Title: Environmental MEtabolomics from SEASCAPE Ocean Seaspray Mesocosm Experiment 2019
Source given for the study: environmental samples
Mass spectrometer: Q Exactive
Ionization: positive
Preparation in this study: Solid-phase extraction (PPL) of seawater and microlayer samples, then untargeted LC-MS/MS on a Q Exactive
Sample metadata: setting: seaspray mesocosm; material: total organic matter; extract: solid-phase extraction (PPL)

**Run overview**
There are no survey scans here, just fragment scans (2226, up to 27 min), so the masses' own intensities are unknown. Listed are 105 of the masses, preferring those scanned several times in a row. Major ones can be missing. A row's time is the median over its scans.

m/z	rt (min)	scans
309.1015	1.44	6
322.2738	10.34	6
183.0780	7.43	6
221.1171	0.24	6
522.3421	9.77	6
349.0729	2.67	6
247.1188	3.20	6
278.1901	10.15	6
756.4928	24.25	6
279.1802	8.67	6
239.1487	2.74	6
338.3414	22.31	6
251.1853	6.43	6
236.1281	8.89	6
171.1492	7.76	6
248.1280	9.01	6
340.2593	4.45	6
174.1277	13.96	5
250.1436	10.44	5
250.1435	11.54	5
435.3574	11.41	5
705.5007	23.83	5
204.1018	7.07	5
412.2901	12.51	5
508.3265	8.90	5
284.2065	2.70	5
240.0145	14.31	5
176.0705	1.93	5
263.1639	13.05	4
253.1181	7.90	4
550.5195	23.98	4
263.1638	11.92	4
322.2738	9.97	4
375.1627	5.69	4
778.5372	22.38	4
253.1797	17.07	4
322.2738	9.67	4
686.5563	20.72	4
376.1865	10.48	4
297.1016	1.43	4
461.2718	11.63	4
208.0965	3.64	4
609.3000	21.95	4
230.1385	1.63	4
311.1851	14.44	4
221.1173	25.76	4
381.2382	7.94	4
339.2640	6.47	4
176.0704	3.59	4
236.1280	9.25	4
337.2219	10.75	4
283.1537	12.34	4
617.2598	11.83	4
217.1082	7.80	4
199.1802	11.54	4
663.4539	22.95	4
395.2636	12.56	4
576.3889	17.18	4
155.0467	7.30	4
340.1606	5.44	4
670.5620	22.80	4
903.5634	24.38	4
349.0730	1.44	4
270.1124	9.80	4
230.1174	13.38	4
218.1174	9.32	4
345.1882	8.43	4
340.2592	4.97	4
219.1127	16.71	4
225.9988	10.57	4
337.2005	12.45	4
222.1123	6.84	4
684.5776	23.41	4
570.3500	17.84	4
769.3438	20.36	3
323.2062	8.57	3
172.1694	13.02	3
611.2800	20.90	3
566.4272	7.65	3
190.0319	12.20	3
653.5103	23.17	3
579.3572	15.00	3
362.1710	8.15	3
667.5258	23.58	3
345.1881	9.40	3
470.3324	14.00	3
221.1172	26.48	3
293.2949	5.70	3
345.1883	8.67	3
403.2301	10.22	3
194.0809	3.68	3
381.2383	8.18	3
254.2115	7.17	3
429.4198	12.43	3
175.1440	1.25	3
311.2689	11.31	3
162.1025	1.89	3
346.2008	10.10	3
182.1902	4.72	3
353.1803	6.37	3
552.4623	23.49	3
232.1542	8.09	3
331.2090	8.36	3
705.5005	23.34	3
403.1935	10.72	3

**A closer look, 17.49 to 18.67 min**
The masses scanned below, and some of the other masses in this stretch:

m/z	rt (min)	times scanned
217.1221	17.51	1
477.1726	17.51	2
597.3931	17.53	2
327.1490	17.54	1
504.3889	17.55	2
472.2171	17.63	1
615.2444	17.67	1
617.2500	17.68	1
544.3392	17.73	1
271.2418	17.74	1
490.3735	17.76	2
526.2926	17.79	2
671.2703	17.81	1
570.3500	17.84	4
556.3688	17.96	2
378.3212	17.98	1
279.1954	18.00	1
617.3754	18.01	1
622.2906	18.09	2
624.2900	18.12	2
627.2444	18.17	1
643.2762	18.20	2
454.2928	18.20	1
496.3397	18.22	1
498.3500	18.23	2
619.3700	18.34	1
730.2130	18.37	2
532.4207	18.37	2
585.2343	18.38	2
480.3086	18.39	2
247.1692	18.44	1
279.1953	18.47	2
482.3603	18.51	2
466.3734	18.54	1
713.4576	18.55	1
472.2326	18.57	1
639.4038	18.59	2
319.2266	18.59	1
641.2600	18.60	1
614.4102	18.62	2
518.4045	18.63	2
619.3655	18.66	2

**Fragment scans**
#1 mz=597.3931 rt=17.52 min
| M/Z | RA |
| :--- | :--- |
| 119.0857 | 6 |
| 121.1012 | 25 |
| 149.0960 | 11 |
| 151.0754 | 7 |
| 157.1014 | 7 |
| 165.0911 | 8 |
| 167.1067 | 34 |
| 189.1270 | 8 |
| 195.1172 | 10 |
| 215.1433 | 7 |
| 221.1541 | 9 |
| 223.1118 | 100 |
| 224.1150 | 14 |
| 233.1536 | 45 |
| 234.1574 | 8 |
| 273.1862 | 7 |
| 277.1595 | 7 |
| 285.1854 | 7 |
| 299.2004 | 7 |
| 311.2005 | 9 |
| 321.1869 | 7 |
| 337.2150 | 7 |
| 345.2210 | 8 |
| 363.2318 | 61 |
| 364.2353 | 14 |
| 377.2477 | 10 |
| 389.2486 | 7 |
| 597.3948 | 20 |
The ion is C40H53O4+.
Peak assignments:
- 597.3948 = precursor
- 389.2486 = C27H33O2+
- 377.2477 = C26H33O2+
- 363.2318 = C25H31O2+
- 345.2210 = C25H29O+
- 337.2150 = C23H29O2+
- 311.2005 = C21H27O2+
- 299.2004 = C20H27O2+
- 285.1854 = C19H25O2+
- 277.1595 = C20H21O+
- 233.1536 = C15H21O2+
- 223.1118 = C16H15O+
- 221.1541 = C14H21O2+
- 215.1433 = C15H19O+
- 195.1172 = C15H15+
- 189.1270 = C13H17O+
- 167.1067 = C10H15O2+
- 165.0911 = C10H13O2+
- 157.1014 = C12H13+
- 151.0754 = C9H11O2+
- 149.0960 = C10H13O+
- 121.1012 = C9H13+
- 119.0857 = C9H11+

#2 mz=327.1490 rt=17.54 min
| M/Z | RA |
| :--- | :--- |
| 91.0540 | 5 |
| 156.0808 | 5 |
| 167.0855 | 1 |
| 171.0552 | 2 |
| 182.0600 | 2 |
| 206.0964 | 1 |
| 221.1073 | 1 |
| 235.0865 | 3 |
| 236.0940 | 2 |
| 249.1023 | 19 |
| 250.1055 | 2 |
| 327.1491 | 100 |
Ion C22H19N2O+, likely [M+H]+ of C22H18N2O; structure open.
Peak assignments:
- 327.1491 = precursor
- 249.1023 = C16H13N2O+ (loss of C6H6)
- 236.0940 = C15H12N2O+•
- 235.0865 = C15H11N2O+ (loss of C7H8)
- 206.0964 = C15H12N+
- 182.0600 = C12H8NO+
- 171.0552 = C10H7N2O+
- 156.0808 = C11H10N+
- 91.0540 = C7H7+

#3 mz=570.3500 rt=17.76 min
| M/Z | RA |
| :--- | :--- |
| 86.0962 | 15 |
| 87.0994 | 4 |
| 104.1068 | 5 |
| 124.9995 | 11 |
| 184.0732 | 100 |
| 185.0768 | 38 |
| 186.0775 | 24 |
Small ions: 104.1068 C5H14NO+, 86.0962 C5H12N+.

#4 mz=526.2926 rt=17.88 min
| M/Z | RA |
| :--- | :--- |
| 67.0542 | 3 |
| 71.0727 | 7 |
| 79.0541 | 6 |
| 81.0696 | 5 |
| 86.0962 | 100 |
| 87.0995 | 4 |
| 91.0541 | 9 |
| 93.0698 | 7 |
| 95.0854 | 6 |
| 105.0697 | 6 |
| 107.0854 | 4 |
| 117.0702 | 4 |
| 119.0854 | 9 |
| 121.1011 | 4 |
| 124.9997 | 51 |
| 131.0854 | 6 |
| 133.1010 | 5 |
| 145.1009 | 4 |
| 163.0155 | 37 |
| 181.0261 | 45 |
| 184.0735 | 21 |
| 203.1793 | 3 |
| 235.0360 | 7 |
Tentative composition C27H45NO7P+.
Peak assignments:
- 235.0360 = C8H12O6P+
- 184.0735 = C5H15NO4P+
- 181.0261 = C5H10O5P+
- 163.0155 = C5H8O4P+
- 145.1009 = C11H13+
- 133.1010 = C10H13+
- 131.0854 = C10H11+
- 124.9997 = C2H6O4P+
- 121.1011 = C9H13+
- 119.0854 = C9H11+
- 105.0697 = C8H9+
- 95.0854 = C7H11+
- 93.0698 = C7H9+
- 91.0541 = C7H7+
- 86.0962 = C5H12N+
- 81.0696 = C6H9+
- 79.0541 = C6H7+

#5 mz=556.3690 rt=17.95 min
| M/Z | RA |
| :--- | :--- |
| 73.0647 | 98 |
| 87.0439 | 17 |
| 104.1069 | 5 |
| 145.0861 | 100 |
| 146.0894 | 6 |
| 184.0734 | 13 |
Ion C26H54NO11+, likely [M+NH4]+ of C26H50O11; structure open.
Peak assignments:
- 145.0861 = C7H13O3+
- 87.0439 = C4H7O2+
- 73.0647 = C4H9O+

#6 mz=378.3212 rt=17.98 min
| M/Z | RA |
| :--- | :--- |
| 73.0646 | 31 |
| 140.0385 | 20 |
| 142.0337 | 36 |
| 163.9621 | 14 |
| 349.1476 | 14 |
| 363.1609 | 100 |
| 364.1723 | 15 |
Tentative composition C20H44NO5+. This scan alone may not settle the call.

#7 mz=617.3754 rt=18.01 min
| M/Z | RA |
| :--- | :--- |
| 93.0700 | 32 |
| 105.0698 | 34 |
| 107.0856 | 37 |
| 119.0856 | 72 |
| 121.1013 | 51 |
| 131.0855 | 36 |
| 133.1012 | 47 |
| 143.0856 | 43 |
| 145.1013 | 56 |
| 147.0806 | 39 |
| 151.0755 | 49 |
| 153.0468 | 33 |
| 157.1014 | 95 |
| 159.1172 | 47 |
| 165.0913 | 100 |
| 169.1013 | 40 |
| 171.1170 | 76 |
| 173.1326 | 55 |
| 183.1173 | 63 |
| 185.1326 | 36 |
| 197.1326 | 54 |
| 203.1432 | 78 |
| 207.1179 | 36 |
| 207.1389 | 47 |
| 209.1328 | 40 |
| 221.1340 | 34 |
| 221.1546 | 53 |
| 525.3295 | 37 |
Small ions: 173.1326 C13H17+, 171.1170 C13H15+, 169.1013 C13H13+, 165.0913 C10H13O2+, 159.1172 C12H15+, 157.1014 C12H13+, 151.0755 C9H11O2+, 145.1013 C11H13+, 143.0856 C11H11+, 133.1012 C10H13+, 131.0855 C10H11+, 121.1013 C9H13+, 119.0856 C9H11+, 107.0856 C8H11+, 105.0698 C8H9+, 93.0700 C7H9+.

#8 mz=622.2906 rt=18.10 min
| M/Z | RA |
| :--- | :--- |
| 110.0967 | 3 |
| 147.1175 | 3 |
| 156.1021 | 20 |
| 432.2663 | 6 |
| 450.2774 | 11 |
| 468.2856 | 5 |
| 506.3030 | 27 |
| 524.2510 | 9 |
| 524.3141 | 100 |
Neutral losses: H3PO4 to 524.3141. Small ions: 156.1021 C8H14NO2+.

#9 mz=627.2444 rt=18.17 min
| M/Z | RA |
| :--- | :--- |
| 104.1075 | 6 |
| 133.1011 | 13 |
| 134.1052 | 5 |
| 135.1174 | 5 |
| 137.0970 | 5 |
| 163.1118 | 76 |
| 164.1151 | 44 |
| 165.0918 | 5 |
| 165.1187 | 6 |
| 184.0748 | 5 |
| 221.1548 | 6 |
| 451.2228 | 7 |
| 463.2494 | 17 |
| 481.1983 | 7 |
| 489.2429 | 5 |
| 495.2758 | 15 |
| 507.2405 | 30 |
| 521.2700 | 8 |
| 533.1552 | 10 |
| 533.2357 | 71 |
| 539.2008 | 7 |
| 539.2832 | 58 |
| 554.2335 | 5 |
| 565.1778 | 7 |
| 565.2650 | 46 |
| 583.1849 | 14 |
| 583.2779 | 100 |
Small ions: 163.1118 C11H15O+, 133.1011 C10H13+, 104.1075 C5H14NO+.

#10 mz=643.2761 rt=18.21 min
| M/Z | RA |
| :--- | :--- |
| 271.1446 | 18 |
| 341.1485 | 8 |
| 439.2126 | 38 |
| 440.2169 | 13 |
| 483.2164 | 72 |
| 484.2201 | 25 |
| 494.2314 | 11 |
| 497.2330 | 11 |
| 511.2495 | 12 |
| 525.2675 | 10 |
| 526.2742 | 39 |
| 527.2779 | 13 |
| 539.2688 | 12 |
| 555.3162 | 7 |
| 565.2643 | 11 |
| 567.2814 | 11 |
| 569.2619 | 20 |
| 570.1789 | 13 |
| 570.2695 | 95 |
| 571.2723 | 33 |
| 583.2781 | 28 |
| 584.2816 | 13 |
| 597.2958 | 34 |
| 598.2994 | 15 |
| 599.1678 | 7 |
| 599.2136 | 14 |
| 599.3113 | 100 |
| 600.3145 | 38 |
Tentative composition C35H39N4O8+.

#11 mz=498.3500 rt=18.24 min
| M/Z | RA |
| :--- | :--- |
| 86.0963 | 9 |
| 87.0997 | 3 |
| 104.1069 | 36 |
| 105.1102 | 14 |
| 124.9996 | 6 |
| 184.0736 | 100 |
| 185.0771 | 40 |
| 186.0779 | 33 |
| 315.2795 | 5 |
Small ions: 104.1069 C5H14NO+, 86.0963 C5H12N+. Often a marker: 104.1069 (choline); isomers are possible.

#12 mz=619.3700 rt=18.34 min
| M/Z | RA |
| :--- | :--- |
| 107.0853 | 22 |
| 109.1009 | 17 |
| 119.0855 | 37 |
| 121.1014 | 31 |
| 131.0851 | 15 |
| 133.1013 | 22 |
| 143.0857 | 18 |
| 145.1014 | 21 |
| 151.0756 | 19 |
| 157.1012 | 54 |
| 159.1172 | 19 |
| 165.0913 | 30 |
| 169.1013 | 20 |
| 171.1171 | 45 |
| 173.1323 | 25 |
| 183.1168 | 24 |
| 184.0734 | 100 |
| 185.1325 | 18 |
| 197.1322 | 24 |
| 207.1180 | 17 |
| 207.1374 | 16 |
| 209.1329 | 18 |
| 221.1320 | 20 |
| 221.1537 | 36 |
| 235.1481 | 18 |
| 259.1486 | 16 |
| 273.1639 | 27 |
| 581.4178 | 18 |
Small ions: 173.1323 C13H17+, 171.1171 C13H15+, 169.1013 C13H13+, 165.0913 C10H13O2+, 159.1172 C12H15+, 157.1012 C12H13+, 151.0756 C9H11O2+, 145.1014 C11H13+, 143.0857 C11H11+, 133.1013 C10H13+, 131.0851 C10H11+, 121.1014 C9H13+, 119.0855 C9H11+, 109.1009 C8H13+, 107.0853 C8H11+. Formula candidates: C32H51N4O8+ 0.08.

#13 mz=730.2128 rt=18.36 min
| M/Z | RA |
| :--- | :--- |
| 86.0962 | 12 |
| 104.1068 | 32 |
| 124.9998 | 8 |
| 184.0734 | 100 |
Small ions: 104.1068 C5H14NO+, 86.0962 C5H12N+. Often a marker: 104.1068 (choline); isomers are possible. Formula candidates: C36H37NNaO14+ 0.09.

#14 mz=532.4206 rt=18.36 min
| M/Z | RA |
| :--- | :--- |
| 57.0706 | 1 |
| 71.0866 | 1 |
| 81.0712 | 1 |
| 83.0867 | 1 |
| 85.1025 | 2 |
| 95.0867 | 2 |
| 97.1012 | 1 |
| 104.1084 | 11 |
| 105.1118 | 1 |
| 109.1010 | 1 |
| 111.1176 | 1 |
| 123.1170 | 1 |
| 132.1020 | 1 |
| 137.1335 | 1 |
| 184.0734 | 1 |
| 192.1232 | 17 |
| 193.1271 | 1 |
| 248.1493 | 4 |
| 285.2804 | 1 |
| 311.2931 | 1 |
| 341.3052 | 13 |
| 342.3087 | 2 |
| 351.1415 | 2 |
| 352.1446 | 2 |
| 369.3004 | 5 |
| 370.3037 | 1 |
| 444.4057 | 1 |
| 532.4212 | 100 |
Tentative composition C29H58NO7+. This spectrum alone may not be enough to confirm it.
Peak assignments:
- 532.4212 = precursor
- 444.4057 = C26H54NO4+ (loss of C3H4O3)
- 369.3004 = C22H41O4+
- 341.3052 = C21H41O3+
- 248.1493 = C11H22NO5+
- 192.1232 = C8H18NO4+
- 123.1170 = C9H15+
- 109.1010 = C8H13+
- 97.1012 = C7H13+
- 57.0706 = C4H9+

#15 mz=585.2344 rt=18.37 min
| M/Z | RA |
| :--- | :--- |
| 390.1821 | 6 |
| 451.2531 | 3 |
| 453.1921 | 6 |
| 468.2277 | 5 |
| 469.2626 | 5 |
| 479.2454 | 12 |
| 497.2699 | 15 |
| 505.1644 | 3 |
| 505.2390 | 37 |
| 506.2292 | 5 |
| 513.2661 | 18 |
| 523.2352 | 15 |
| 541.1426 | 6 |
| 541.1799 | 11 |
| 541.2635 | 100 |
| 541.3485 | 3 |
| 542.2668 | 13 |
Tentative composition C32H33N4O7+. This scan alone may not settle the call. Some main peaks are unassigned, so the spectrum may be mixed.

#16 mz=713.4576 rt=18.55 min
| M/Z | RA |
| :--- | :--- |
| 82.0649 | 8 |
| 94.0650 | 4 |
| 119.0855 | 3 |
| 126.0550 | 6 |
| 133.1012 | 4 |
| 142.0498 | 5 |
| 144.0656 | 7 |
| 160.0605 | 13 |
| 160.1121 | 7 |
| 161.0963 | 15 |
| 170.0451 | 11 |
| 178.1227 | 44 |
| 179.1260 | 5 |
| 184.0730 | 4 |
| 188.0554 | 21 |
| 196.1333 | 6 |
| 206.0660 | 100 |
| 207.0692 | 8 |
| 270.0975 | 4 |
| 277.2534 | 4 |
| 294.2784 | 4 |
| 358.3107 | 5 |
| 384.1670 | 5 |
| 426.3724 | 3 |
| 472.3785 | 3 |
Tentative composition C37H65N2O11+.
Peak assignments:
- 358.3107 = C24H40NO+
- 294.2784 = C19H36NO+
- 206.0660 = C7H12NO6+
- 196.1333 = C11H18NO2+
- 188.0554 = C7H10NO5+
- 178.1227 = C11H16NO+
- 170.0451 = C7H8NO4+
- 161.0963 = C11H13O+
- 160.1121 = C11H14N+
- 160.0605 = C6H10NO4+
- 144.0656 = C6H10NO3+
- 142.0498 = C6H8NO3+
- 133.1012 = C10H13+
- 126.0550 = C6H8NO2+
- 82.0649 = C5H8N+

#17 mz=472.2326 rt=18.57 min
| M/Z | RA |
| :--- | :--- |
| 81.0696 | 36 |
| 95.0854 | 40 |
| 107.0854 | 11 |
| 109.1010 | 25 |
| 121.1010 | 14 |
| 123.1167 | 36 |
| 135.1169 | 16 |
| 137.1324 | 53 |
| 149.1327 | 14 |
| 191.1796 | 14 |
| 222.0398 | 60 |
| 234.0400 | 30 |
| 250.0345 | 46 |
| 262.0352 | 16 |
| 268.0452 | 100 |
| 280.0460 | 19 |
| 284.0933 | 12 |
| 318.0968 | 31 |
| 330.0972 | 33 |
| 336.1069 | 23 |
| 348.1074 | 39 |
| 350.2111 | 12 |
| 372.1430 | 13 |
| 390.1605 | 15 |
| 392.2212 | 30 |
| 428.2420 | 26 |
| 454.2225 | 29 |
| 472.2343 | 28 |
Ion C26H34NO7+, likely [M+H]+ of C26H33NO7; structure open.
Peak assignments:
- 472.2343 = precursor
- 454.2225 = C26H32NO6+ (loss of H2O)
- 428.2420 = C25H34NO5+ (loss of CO2)
- 392.2212 = C25H30NO3+ (loss of CH4O4)
- 372.1430 = C20H22NO6+
- 350.2111 = C23H28NO2+
- 348.1074 = C17H18NO7+
- 336.1069 = C16H18NO7+
- 330.0972 = C17H16NO6+
- 318.0968 = C16H16NO6+
- 280.0460 = C12H10NO7+
- 268.0452 = C11H10NO7+
- 262.0352 = C12H8NO6+
- 250.0345 = C11H8NO6+
- 234.0400 = C11H8NO5+
- 222.0398 = C10H8NO5+
- 191.1796 = C14H23+
- 149.1327 = C11H17+
- 137.1324 = C10H17+
- 135.1169 = C10H15+
- 123.1167 = C9H15+
- 121.1010 = C9H13+
- 109.1010 = C8H13+
- 107.0854 = C8H11+
- 95.0854 = C7H11+
- 81.0696 = C6H9+

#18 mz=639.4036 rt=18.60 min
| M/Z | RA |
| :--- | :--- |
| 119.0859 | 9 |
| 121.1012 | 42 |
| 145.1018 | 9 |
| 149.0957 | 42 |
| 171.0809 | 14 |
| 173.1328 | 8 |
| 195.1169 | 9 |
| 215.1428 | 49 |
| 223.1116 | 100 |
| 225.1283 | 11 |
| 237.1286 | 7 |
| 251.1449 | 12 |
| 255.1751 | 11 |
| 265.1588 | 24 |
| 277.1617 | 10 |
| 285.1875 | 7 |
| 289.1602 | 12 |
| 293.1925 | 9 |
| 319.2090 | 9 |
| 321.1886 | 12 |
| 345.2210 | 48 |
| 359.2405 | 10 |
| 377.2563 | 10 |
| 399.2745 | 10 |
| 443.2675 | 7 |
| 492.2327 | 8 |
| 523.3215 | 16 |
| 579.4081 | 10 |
Tentative composition C42H55O5+.
Peak assignments:
- 523.3215 = C36H43O3+
- 345.2210 = C25H29O+
- 265.1588 = C19H21O+
- 255.1751 = C18H23O+
- 223.1116 = C16H15O+
- 215.1428 = C15H19O+
- 195.1169 = C15H15+
- 173.1328 = C13H17+
- 171.0809 = C12H11O+
- 149.0957 = C10H13O+
- 145.1018 = C11H13+
- 121.1012 = C9H13+
- 119.0859 = C9H11+

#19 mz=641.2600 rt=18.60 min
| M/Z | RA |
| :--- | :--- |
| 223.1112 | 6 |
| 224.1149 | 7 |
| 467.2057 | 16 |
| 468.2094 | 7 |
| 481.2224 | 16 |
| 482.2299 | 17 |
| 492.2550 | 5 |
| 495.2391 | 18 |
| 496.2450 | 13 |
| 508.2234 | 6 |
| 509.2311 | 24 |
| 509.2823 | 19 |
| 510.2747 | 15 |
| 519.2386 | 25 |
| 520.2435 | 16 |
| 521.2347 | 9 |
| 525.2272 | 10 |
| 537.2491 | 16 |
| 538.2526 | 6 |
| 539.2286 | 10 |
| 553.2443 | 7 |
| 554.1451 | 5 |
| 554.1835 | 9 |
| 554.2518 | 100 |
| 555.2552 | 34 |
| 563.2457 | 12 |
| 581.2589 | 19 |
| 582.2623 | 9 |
Ion C35H37N4O8+, likely [M+H]+ of C35H36N4O8; structure open.
Peak assignments:
- 553.2443 = C32H33N4O5+ (loss of C3H4O3)
- 539.2286 = C31H31N4O5+
- 520.2435 = C29H34N3O6+
- 510.2747 = C32H36N3O3+
- 509.2311 = C33H33O5+
- 508.2234 = C31H30N3O4+
- 467.2057 = C27H31O7+
- 223.1112 = C16H15O+

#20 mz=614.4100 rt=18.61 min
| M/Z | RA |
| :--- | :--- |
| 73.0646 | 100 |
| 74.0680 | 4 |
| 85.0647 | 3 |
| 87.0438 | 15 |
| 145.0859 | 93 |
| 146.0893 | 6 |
Ion C29H60NO12+, likely [M+NH4]+ of C29H56O12; structure open.
Peak assignments:
- 145.0859 = C7H13O3+
- 87.0438 = C4H7O2+
- 73.0646 = C4H9O+

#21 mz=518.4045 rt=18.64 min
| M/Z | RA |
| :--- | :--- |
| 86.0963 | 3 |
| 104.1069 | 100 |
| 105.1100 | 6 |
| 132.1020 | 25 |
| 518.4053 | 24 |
Tentatively LDGCC 18:0, CCCCCCCCCCCCCCCCCC(=O)OCC(O)COC(OCC[N+](C)(C)C)C(=O)[O-] or a related isomer (C28H55NO7, [M+H]+).
Peak assignments:
- 518.4053 = precursor
- 132.1020 = C6H14NO2+
- 104.1069 = C5H14NO+

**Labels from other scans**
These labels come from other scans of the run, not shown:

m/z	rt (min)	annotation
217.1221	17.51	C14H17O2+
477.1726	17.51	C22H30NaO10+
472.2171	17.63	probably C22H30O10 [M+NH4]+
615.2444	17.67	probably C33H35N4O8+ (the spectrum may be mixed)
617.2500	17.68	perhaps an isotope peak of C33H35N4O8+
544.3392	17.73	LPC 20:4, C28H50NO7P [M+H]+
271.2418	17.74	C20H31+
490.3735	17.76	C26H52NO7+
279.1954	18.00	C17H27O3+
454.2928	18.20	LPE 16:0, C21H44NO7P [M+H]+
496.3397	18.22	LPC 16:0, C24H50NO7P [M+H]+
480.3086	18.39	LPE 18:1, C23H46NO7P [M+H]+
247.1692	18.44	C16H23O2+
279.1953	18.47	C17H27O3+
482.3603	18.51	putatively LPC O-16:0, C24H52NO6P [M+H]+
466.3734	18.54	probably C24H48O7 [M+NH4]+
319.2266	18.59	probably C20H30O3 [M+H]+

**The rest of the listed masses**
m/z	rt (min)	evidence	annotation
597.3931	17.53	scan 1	C40H53O4+
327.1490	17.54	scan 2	probably C22H18N2O [M+H]+
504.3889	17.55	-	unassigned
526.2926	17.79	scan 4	tentatively C27H45NO7P+
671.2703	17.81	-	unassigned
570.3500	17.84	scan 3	unassigned
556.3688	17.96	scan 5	probably C26H50O11 [M+NH4]+
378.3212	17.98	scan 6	tentatively C20H44NO5+
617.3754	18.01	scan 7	unassigned
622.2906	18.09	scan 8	unassigned
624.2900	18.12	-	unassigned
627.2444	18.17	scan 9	unassigned
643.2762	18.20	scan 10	tentatively C35H39N4O8+
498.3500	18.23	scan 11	unassigned
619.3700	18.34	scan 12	unassigned
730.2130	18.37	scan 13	unassigned
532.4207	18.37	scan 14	tentatively C29H58NO7+
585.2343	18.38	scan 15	tentatively C32H33N4O7+ (the spectrum may be mixed)
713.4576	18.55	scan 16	tentatively C37H65N2O11+
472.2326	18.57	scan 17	probably C26H33NO7 [M+H]+
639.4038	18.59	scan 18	tentatively C42H55O5+
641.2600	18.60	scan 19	probably C35H36N4O8 [M+H]+
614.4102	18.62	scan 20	probably C29H56O12 [M+NH4]+
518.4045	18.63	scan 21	tentatively LDGCC 18:0 or an isomer, C28H55NO7 [M+H]+
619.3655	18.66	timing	probably [M+Na]+ of the molecule that gives 614.4102 (C29H56O12)

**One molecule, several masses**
- At 18.62 min, 2 masses probably come from one molecule, C29H56O12: 614.4102 [M+NH4]+ and 619.3655 [M+Na]+.